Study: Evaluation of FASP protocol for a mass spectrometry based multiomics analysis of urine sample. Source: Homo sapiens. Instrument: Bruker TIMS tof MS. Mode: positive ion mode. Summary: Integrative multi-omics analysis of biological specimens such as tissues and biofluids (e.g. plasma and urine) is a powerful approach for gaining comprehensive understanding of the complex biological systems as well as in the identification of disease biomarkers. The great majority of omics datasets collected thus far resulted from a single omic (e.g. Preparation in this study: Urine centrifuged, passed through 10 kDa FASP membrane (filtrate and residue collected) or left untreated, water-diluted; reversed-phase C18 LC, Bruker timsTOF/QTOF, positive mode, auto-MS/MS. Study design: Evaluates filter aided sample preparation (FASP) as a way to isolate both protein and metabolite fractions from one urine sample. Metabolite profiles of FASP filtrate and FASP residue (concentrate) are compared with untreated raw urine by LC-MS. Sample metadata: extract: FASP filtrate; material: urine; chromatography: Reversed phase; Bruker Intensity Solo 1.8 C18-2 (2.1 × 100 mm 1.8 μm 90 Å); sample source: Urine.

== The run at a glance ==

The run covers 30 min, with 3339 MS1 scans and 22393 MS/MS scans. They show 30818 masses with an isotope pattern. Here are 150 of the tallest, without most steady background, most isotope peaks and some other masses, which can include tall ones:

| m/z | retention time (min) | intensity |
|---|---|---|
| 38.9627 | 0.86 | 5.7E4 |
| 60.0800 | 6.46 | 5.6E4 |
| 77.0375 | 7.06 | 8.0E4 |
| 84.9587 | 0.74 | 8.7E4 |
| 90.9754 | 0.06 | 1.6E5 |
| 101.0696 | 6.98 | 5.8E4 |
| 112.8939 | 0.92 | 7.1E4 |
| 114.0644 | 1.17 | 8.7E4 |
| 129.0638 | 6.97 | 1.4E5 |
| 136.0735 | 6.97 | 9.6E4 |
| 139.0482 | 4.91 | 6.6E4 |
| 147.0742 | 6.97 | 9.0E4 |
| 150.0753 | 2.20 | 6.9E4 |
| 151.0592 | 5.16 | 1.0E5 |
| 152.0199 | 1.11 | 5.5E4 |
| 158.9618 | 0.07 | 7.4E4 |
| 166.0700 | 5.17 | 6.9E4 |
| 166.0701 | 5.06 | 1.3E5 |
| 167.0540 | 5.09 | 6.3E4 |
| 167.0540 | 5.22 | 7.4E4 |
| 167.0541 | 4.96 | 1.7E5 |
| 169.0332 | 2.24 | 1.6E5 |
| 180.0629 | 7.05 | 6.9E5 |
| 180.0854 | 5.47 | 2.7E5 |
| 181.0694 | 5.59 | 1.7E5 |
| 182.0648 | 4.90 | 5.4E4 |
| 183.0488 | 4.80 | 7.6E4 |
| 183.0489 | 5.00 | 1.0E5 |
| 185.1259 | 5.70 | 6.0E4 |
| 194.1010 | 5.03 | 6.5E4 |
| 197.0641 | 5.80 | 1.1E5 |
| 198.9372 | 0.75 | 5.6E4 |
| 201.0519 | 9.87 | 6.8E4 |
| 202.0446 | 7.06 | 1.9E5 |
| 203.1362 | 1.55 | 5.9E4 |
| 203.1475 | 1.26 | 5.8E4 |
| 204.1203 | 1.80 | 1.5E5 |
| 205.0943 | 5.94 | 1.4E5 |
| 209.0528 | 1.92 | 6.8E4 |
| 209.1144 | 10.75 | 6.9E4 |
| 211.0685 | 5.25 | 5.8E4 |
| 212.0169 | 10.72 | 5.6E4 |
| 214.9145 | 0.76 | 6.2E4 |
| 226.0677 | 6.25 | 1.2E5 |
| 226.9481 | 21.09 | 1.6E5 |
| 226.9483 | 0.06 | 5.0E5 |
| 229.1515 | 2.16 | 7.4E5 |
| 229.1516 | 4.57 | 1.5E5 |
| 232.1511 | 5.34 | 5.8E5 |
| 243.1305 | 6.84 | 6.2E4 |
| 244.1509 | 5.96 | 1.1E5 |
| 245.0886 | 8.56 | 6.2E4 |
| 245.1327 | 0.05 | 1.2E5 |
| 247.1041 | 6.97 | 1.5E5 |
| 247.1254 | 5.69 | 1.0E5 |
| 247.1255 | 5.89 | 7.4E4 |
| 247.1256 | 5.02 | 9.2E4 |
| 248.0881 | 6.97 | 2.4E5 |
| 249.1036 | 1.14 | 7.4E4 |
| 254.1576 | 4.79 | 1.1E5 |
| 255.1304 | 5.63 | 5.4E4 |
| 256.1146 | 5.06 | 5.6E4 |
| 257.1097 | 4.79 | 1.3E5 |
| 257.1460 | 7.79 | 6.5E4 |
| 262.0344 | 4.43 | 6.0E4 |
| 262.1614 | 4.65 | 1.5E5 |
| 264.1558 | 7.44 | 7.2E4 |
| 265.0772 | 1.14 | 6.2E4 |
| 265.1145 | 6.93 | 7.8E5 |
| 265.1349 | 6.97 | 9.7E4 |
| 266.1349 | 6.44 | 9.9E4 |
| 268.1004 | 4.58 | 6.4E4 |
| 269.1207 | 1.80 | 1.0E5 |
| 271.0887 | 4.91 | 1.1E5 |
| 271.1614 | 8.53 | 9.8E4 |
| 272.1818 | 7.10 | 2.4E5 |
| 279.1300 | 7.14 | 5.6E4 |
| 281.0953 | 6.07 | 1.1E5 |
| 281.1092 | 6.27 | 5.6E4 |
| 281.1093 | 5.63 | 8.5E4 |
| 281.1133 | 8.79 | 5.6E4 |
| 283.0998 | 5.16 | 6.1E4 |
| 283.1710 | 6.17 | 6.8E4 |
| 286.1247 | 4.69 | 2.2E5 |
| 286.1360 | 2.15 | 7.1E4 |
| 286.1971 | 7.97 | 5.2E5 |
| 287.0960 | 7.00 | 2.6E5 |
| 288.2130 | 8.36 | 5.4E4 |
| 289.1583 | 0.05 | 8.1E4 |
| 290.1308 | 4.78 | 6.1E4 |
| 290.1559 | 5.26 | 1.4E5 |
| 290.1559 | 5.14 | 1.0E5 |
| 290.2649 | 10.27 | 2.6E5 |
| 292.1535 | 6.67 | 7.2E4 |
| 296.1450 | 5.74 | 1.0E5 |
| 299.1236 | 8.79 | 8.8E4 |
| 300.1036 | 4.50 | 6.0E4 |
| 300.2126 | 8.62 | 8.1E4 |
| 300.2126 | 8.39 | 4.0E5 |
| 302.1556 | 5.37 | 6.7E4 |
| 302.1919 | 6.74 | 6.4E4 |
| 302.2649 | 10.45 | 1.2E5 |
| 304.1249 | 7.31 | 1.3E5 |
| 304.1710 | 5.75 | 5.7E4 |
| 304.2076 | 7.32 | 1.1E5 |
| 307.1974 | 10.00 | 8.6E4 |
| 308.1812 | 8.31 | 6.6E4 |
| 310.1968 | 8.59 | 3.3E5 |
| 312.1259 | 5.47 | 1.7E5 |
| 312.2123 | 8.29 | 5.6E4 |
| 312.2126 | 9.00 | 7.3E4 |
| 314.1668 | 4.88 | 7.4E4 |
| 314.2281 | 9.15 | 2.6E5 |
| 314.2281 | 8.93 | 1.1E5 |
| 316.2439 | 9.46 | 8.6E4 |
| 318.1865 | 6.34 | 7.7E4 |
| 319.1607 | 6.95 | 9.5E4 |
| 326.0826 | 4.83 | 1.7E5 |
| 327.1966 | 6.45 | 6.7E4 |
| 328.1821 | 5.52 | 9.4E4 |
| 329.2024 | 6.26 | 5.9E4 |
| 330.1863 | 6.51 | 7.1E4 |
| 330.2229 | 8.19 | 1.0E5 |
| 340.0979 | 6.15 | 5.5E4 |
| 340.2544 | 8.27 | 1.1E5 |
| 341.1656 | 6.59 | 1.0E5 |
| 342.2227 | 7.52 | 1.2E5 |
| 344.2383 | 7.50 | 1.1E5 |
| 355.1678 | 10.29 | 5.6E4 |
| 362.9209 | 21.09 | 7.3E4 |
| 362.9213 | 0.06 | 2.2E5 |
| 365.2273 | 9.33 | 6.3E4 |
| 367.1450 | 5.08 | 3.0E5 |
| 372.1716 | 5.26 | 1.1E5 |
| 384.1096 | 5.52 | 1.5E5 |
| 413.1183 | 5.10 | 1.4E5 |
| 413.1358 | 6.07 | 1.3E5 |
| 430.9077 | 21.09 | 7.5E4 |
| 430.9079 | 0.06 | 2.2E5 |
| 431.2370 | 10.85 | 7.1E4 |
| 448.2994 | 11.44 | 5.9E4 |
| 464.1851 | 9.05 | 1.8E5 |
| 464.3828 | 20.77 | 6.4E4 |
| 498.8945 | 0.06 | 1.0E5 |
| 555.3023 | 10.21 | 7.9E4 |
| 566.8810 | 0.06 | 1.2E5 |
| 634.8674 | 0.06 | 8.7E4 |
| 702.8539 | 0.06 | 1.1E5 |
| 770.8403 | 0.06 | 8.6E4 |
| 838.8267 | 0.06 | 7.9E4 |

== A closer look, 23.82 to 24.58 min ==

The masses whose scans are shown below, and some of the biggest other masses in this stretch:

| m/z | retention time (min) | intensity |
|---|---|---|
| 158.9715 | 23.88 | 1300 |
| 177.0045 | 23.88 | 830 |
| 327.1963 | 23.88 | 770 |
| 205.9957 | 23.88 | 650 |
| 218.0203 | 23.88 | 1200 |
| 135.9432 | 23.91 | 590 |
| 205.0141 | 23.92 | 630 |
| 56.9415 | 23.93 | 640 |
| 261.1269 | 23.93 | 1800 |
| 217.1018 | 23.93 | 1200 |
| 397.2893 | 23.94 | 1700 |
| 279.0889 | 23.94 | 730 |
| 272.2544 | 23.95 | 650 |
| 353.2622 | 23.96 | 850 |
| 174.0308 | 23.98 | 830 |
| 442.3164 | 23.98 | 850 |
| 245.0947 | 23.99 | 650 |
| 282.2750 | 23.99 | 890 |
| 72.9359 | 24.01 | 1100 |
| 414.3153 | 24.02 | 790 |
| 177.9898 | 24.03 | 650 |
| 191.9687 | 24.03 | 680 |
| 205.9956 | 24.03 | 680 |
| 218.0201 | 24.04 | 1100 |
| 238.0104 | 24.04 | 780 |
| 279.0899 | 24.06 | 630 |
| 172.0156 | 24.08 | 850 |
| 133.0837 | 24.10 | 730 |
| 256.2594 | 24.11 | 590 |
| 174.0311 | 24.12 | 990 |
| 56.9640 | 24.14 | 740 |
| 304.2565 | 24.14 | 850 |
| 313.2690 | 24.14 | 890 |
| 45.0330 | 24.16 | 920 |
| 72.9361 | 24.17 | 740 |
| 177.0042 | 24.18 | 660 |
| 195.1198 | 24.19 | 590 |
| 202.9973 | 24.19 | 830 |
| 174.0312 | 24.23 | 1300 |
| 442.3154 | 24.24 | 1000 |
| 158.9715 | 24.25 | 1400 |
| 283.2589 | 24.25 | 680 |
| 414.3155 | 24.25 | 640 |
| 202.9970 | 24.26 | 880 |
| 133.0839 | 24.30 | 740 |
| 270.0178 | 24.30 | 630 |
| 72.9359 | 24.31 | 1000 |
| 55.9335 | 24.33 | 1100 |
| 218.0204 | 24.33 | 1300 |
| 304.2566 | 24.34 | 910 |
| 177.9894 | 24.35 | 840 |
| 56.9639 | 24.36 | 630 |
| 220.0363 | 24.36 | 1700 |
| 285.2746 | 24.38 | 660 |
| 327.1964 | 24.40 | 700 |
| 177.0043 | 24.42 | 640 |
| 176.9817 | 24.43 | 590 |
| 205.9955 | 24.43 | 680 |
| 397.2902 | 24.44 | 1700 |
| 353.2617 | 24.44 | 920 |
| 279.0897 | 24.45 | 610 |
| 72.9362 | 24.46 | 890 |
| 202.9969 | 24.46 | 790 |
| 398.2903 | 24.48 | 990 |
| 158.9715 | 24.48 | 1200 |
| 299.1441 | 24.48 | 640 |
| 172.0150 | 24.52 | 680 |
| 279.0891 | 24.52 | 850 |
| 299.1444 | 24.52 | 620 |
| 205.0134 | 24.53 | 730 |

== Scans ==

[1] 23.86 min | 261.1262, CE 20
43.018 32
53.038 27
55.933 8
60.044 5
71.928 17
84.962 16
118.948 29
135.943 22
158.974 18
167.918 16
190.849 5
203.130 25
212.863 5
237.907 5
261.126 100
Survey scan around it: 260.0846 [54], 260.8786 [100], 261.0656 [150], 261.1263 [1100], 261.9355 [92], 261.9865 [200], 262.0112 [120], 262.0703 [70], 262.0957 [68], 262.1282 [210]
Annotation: By mass alone: 60.044 C2H6NO+, 43.018 C2H3O+. Formula: undetermined. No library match.

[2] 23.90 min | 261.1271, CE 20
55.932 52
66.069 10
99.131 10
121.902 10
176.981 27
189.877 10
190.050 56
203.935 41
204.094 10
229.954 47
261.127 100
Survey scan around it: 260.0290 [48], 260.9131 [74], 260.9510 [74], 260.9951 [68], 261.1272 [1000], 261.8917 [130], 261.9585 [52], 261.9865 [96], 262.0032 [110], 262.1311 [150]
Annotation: The ion is C10H22NaO6+. Another ion of the same compound would help confirm this. Some main peaks are unassigned, so the spectrum may be mixed.

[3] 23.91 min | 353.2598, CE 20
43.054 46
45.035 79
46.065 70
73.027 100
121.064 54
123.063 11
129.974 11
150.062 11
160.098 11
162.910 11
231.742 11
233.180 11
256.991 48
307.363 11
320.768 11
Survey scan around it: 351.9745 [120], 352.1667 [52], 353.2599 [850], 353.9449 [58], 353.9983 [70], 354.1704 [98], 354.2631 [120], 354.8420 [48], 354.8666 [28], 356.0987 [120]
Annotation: By mass alone: 73.027 C3H5O2+, 46.065 C2H8N+, 45.035 C2H5O+, 43.054 C3H7+. Formula: undetermined. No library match.

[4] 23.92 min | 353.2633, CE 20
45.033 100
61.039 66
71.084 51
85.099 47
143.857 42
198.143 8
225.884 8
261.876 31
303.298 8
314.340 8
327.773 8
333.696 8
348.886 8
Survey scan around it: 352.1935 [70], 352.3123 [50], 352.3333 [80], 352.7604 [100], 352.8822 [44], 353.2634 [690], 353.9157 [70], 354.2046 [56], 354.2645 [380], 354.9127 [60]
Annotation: By mass alone: 85.099 C6H13+, 71.084 C5H11+, 45.033 C2H5O+. Formula: undetermined. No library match.

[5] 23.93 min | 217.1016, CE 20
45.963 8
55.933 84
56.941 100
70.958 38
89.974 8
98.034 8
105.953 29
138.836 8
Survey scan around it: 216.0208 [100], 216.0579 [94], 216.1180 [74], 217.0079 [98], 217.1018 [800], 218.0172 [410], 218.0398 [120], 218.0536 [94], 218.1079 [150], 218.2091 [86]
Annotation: Reads as inorganic or metal-containing ion.

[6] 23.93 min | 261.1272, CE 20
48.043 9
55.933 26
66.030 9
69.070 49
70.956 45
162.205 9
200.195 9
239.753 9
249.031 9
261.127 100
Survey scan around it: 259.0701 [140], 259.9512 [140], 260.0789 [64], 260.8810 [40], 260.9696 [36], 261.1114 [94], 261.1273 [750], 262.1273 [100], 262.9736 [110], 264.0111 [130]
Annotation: Best ion formula, uncertain: C10H22NaO6+. Another ion of the same compound would help confirm this.

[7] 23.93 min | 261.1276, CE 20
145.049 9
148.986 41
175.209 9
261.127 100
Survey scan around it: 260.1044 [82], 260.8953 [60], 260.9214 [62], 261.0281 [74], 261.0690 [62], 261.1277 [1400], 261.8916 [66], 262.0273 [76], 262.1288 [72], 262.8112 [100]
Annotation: The ion is C10H22NaO6+. Another ion of the same compound would help confirm this.

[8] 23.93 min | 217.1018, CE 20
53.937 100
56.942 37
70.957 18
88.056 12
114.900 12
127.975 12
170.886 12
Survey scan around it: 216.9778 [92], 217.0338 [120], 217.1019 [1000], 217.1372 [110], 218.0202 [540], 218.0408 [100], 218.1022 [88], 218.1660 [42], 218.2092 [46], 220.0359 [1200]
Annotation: Reads as inorganic or metal-containing ion. This scan alone may not settle the call.

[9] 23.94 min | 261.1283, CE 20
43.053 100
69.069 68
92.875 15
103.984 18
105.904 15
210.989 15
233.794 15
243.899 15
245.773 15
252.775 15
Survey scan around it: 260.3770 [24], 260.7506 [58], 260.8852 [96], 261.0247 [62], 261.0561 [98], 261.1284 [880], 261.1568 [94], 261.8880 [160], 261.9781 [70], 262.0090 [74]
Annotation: Ion C10H22NaO6+, likely [M+Na]+ of C10H22O6; structure open. Another ion of the same compound would help confirm this.
Assigned peaks: 43.053 C3H7+; 69.069 C5H9+

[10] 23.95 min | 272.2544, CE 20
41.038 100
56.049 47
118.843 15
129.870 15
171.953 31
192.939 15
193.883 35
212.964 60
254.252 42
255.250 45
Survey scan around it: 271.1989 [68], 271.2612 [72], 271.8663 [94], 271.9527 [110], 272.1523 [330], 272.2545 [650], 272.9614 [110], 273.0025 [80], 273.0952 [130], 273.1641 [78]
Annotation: By mass alone: 56.049 C3H6N+, 41.038 C3H5+. Formula: undetermined. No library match. The spectrum may be mixed.

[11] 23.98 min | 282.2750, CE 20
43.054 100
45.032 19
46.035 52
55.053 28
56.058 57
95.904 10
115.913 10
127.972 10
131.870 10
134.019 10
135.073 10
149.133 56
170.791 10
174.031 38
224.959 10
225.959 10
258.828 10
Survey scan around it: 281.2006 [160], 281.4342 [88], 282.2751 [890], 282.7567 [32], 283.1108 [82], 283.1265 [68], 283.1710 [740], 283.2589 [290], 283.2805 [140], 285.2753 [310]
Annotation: Best ion formula, uncertain: C18H36NO+. This scan alone may not settle the call. Some main peaks are unassigned, so the spectrum may be mixed.

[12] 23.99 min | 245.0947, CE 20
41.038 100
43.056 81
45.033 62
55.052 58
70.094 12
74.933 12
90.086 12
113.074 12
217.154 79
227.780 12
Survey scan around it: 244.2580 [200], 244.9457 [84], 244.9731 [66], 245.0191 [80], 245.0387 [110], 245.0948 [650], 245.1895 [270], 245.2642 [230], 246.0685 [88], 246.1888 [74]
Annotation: By mass alone: 45.033 C2H5O+, 43.056 C3H7+, 41.038 C3H5+. Formula: undetermined. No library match. The spectrum may be mixed.

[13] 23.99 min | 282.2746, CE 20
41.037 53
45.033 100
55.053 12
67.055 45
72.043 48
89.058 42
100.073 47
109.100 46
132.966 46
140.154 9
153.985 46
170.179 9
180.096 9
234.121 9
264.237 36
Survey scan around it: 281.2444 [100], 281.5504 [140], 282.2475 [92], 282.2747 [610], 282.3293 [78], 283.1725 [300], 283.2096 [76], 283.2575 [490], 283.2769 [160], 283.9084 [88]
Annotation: Best ion formula, uncertain: C18H36NO+. This scan alone may not settle the call. The spectrum may be mixed.
Assigned peaks: 41.037 C3H5+; 45.033 C2H5O+; 55.053 C4H7+; 67.055 C5H7+; 72.043 C3H6NO+; 100.073 C5H10NO+ loss of C13H26; 109.100 C8H13+ loss of C10H23NO

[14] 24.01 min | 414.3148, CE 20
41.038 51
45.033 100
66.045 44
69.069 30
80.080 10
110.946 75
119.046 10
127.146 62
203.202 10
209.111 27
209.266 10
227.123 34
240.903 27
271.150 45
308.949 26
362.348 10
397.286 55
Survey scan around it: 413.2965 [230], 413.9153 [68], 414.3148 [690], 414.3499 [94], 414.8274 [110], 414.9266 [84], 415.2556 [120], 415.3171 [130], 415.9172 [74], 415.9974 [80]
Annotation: Losses from the precursor: NH3 to 397.286. By mass alone: 127.146 C9H19+, 69.069 C5H9+, 45.033 C2H5O+, 41.038 C3H5+. Formula: undetermined. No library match.

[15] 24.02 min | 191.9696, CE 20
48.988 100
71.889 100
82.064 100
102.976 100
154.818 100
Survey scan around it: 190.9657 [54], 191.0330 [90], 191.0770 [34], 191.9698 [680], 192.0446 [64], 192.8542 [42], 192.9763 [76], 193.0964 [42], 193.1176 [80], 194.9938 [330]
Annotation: Reads as inorganic or metal-containing ion.

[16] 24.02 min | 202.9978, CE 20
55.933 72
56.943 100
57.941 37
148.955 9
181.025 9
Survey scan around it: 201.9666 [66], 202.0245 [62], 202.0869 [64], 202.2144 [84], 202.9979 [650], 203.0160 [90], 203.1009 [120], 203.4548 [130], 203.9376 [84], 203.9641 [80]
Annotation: Reads as inorganic or metal-containing ion.

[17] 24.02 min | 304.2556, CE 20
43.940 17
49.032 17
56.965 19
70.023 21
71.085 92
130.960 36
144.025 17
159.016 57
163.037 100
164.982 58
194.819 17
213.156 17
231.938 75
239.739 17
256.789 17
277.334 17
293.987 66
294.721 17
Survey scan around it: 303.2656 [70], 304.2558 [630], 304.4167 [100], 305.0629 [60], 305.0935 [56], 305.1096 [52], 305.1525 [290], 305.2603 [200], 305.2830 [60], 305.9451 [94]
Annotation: Best ion formula, uncertain: C18H35NNaO+. Another ion of the same compound would help confirm this. Some main peaks are unassigned, so the spectrum may be mixed.

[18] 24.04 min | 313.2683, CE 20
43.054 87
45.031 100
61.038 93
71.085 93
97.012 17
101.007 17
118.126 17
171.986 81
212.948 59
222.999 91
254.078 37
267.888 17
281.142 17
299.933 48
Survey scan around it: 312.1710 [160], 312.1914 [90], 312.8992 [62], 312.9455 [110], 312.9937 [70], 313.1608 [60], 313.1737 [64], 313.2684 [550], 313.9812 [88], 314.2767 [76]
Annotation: By mass alone: 71.085 C5H11+, 45.031 C2H5O+, 43.054 C3H7+. Formula: undetermined. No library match.

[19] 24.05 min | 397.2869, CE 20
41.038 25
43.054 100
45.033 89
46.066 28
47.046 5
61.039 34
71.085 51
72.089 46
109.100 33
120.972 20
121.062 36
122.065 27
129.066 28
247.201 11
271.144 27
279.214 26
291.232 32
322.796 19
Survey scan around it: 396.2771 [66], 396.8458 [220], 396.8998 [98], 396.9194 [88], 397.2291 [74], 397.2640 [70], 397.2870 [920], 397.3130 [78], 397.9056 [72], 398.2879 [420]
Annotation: By mass alone: 71.085 C5H11+, 46.066 C2H8N+, 45.033 C2H5O+, 43.054 C3H7+, 41.038 C3H5+. Formula: undetermined. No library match. The spectrum may be mixed.

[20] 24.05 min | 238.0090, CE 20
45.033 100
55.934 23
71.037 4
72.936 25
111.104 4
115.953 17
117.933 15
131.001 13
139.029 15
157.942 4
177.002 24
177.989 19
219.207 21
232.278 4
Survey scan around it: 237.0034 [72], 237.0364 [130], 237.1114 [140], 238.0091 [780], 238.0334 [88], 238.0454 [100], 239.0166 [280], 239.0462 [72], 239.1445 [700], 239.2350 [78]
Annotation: Losses from the precursor: C2H4O2 to 177.989. By mass alone: 45.033 C2H5O+. Formula: undetermined. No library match.

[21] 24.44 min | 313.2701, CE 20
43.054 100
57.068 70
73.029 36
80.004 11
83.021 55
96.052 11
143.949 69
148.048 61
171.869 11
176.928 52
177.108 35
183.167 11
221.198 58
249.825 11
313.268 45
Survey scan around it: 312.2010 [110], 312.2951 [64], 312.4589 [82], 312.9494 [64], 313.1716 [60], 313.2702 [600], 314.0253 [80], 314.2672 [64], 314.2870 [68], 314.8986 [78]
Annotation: By mass alone: 73.029 C3H5O2+, 43.054 C3H7+. Formula: undetermined. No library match.

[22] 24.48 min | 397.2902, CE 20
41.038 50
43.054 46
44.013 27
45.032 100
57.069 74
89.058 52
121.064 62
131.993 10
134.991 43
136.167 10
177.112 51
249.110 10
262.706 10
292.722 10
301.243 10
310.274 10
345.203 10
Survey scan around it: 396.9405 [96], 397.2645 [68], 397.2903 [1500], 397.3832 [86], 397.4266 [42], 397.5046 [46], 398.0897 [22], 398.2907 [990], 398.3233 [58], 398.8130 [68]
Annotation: By mass alone: 89.058 C4H9O2+, 57.069 C4H9+, 45.032 C2H5O+, 43.054 C3H7+, 41.038 C3H5+. Formula: undetermined. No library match.

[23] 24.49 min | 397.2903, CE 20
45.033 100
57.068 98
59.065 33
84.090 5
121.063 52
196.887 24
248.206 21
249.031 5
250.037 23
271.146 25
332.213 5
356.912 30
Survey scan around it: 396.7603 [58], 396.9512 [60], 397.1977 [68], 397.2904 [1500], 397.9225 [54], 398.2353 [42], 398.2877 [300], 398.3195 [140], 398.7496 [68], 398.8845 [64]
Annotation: By mass alone: 57.068 C4H9+, 45.033 C2H5O+. Formula: undetermined. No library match.

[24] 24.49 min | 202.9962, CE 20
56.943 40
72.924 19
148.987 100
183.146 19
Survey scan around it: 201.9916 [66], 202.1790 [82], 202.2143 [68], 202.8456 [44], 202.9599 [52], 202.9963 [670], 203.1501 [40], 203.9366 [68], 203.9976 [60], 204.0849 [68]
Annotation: Reads as inorganic or metal-containing ion. This scan alone may not settle the call.

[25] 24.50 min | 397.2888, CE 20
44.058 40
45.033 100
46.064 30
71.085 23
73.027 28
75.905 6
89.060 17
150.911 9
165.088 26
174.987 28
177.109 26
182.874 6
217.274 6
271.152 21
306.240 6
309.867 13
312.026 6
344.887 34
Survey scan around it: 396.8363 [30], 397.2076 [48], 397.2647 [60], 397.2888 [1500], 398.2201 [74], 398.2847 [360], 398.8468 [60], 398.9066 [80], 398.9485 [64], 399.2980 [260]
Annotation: By mass alone: 89.060 C4H9O2+, 73.027 C3H5O2+, 71.085 C5H11+, 46.064 C2H8N+, 45.033 C2H5O+. Formula: undetermined. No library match.

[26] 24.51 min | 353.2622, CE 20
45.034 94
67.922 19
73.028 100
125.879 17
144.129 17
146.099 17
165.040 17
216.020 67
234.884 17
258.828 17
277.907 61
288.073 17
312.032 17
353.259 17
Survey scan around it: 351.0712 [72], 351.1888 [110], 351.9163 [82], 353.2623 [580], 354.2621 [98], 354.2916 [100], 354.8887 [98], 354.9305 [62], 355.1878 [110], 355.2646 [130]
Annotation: By mass alone: 73.028 C3H5O2+, 45.034 C2H5O+. Formula: undetermined. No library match.

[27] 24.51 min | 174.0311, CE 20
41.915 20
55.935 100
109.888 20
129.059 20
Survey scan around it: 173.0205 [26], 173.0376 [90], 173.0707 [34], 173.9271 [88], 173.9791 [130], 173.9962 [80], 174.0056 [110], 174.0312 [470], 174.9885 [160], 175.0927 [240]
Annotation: Reads as inorganic or metal-containing ion.

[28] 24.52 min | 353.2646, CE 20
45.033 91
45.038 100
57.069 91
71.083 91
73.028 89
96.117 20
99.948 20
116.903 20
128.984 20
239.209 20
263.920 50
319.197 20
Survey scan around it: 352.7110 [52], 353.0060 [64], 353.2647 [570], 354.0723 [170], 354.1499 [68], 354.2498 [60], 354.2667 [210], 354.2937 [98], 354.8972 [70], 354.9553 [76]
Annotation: By mass alone: 73.028 C3H5O2+, 71.083 C5H11+, 57.069 C4H9+, 45.033 C2H5O+. Formula: undetermined. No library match.

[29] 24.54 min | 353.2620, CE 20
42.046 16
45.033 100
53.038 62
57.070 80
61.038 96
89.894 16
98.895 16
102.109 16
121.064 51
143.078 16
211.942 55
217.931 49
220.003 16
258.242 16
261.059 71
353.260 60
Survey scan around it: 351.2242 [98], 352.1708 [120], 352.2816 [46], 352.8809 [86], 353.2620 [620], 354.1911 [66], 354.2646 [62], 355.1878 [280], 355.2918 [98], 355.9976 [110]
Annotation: By mass alone: 57.070 C4H9+, 45.033 C2H5O+. Formula: undetermined. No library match.

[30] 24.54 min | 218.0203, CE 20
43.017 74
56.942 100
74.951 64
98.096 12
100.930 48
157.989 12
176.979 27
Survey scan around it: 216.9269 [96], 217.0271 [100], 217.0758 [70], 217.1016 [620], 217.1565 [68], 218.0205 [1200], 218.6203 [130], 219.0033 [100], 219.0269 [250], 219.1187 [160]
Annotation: Reads as inorganic or metal-containing ion.

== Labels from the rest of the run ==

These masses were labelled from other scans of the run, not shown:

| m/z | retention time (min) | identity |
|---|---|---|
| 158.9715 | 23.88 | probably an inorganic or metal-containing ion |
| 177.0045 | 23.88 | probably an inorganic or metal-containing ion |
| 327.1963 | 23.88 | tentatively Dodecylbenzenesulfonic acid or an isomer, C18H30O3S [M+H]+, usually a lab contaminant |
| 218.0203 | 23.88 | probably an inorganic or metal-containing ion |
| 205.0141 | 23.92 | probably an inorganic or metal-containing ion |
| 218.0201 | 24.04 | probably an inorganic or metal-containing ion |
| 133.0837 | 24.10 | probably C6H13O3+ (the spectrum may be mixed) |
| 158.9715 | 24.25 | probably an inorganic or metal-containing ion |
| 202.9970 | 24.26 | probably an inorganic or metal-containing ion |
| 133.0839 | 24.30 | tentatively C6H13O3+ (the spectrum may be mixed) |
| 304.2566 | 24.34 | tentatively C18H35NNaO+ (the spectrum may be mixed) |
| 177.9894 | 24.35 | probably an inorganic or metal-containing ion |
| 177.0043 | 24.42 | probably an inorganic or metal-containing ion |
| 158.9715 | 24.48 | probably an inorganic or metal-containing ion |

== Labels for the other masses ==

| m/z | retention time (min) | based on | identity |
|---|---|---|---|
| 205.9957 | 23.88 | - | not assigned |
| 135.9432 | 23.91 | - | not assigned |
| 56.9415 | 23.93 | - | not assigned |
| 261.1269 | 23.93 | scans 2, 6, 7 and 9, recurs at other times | probably C10H22O6 [M+Na]+ (perhaps background, or a peak's tail) |
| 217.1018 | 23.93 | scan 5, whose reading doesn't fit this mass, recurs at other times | not assigned (perhaps background, or a peak's tail) |
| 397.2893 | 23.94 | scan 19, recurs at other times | not assigned (perhaps background, or a peak's tail) |
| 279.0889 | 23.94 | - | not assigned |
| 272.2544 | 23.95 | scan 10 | not assigned |
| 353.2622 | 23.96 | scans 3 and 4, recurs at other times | not assigned (perhaps background, or a peak's tail) |
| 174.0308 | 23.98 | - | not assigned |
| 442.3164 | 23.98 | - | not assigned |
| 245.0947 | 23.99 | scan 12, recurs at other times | not assigned (perhaps background, or a peak's tail) |
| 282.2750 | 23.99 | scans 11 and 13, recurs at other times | tentatively C18H36NO+ (the spectrum may be mixed) (perhaps background, or a peak's tail) |
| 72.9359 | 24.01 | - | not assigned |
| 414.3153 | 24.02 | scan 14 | not assigned |
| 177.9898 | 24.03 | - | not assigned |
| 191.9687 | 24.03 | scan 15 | probably an inorganic or metal-containing ion |
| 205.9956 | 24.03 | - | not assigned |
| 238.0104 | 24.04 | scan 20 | not assigned |
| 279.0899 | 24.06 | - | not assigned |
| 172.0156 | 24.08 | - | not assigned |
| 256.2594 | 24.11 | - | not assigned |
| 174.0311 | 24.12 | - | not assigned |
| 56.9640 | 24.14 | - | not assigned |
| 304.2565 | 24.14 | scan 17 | tentatively C18H35NNaO+ (the spectrum may be mixed) |
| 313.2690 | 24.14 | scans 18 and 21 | not assigned |
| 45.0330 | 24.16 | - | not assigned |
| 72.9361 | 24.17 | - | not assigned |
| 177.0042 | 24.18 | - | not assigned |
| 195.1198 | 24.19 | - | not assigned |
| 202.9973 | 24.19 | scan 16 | probably an inorganic or metal-containing ion |
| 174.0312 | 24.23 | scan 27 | probably an inorganic or metal-containing ion |
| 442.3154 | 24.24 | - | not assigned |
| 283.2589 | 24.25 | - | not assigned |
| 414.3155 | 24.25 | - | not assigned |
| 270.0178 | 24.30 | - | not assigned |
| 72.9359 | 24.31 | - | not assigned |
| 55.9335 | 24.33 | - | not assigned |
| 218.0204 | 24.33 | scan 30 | probably an inorganic or metal-containing ion |
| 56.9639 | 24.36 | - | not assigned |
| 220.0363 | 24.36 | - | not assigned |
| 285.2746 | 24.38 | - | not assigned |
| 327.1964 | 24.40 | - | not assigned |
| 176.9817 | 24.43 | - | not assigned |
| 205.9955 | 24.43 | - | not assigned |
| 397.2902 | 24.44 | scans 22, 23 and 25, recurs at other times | not assigned (perhaps background, or a peak's tail) |
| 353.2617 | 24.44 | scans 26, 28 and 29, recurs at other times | not assigned (perhaps background, or a peak's tail) |
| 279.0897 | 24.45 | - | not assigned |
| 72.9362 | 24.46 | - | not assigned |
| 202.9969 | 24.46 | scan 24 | probably an inorganic or metal-containing ion |
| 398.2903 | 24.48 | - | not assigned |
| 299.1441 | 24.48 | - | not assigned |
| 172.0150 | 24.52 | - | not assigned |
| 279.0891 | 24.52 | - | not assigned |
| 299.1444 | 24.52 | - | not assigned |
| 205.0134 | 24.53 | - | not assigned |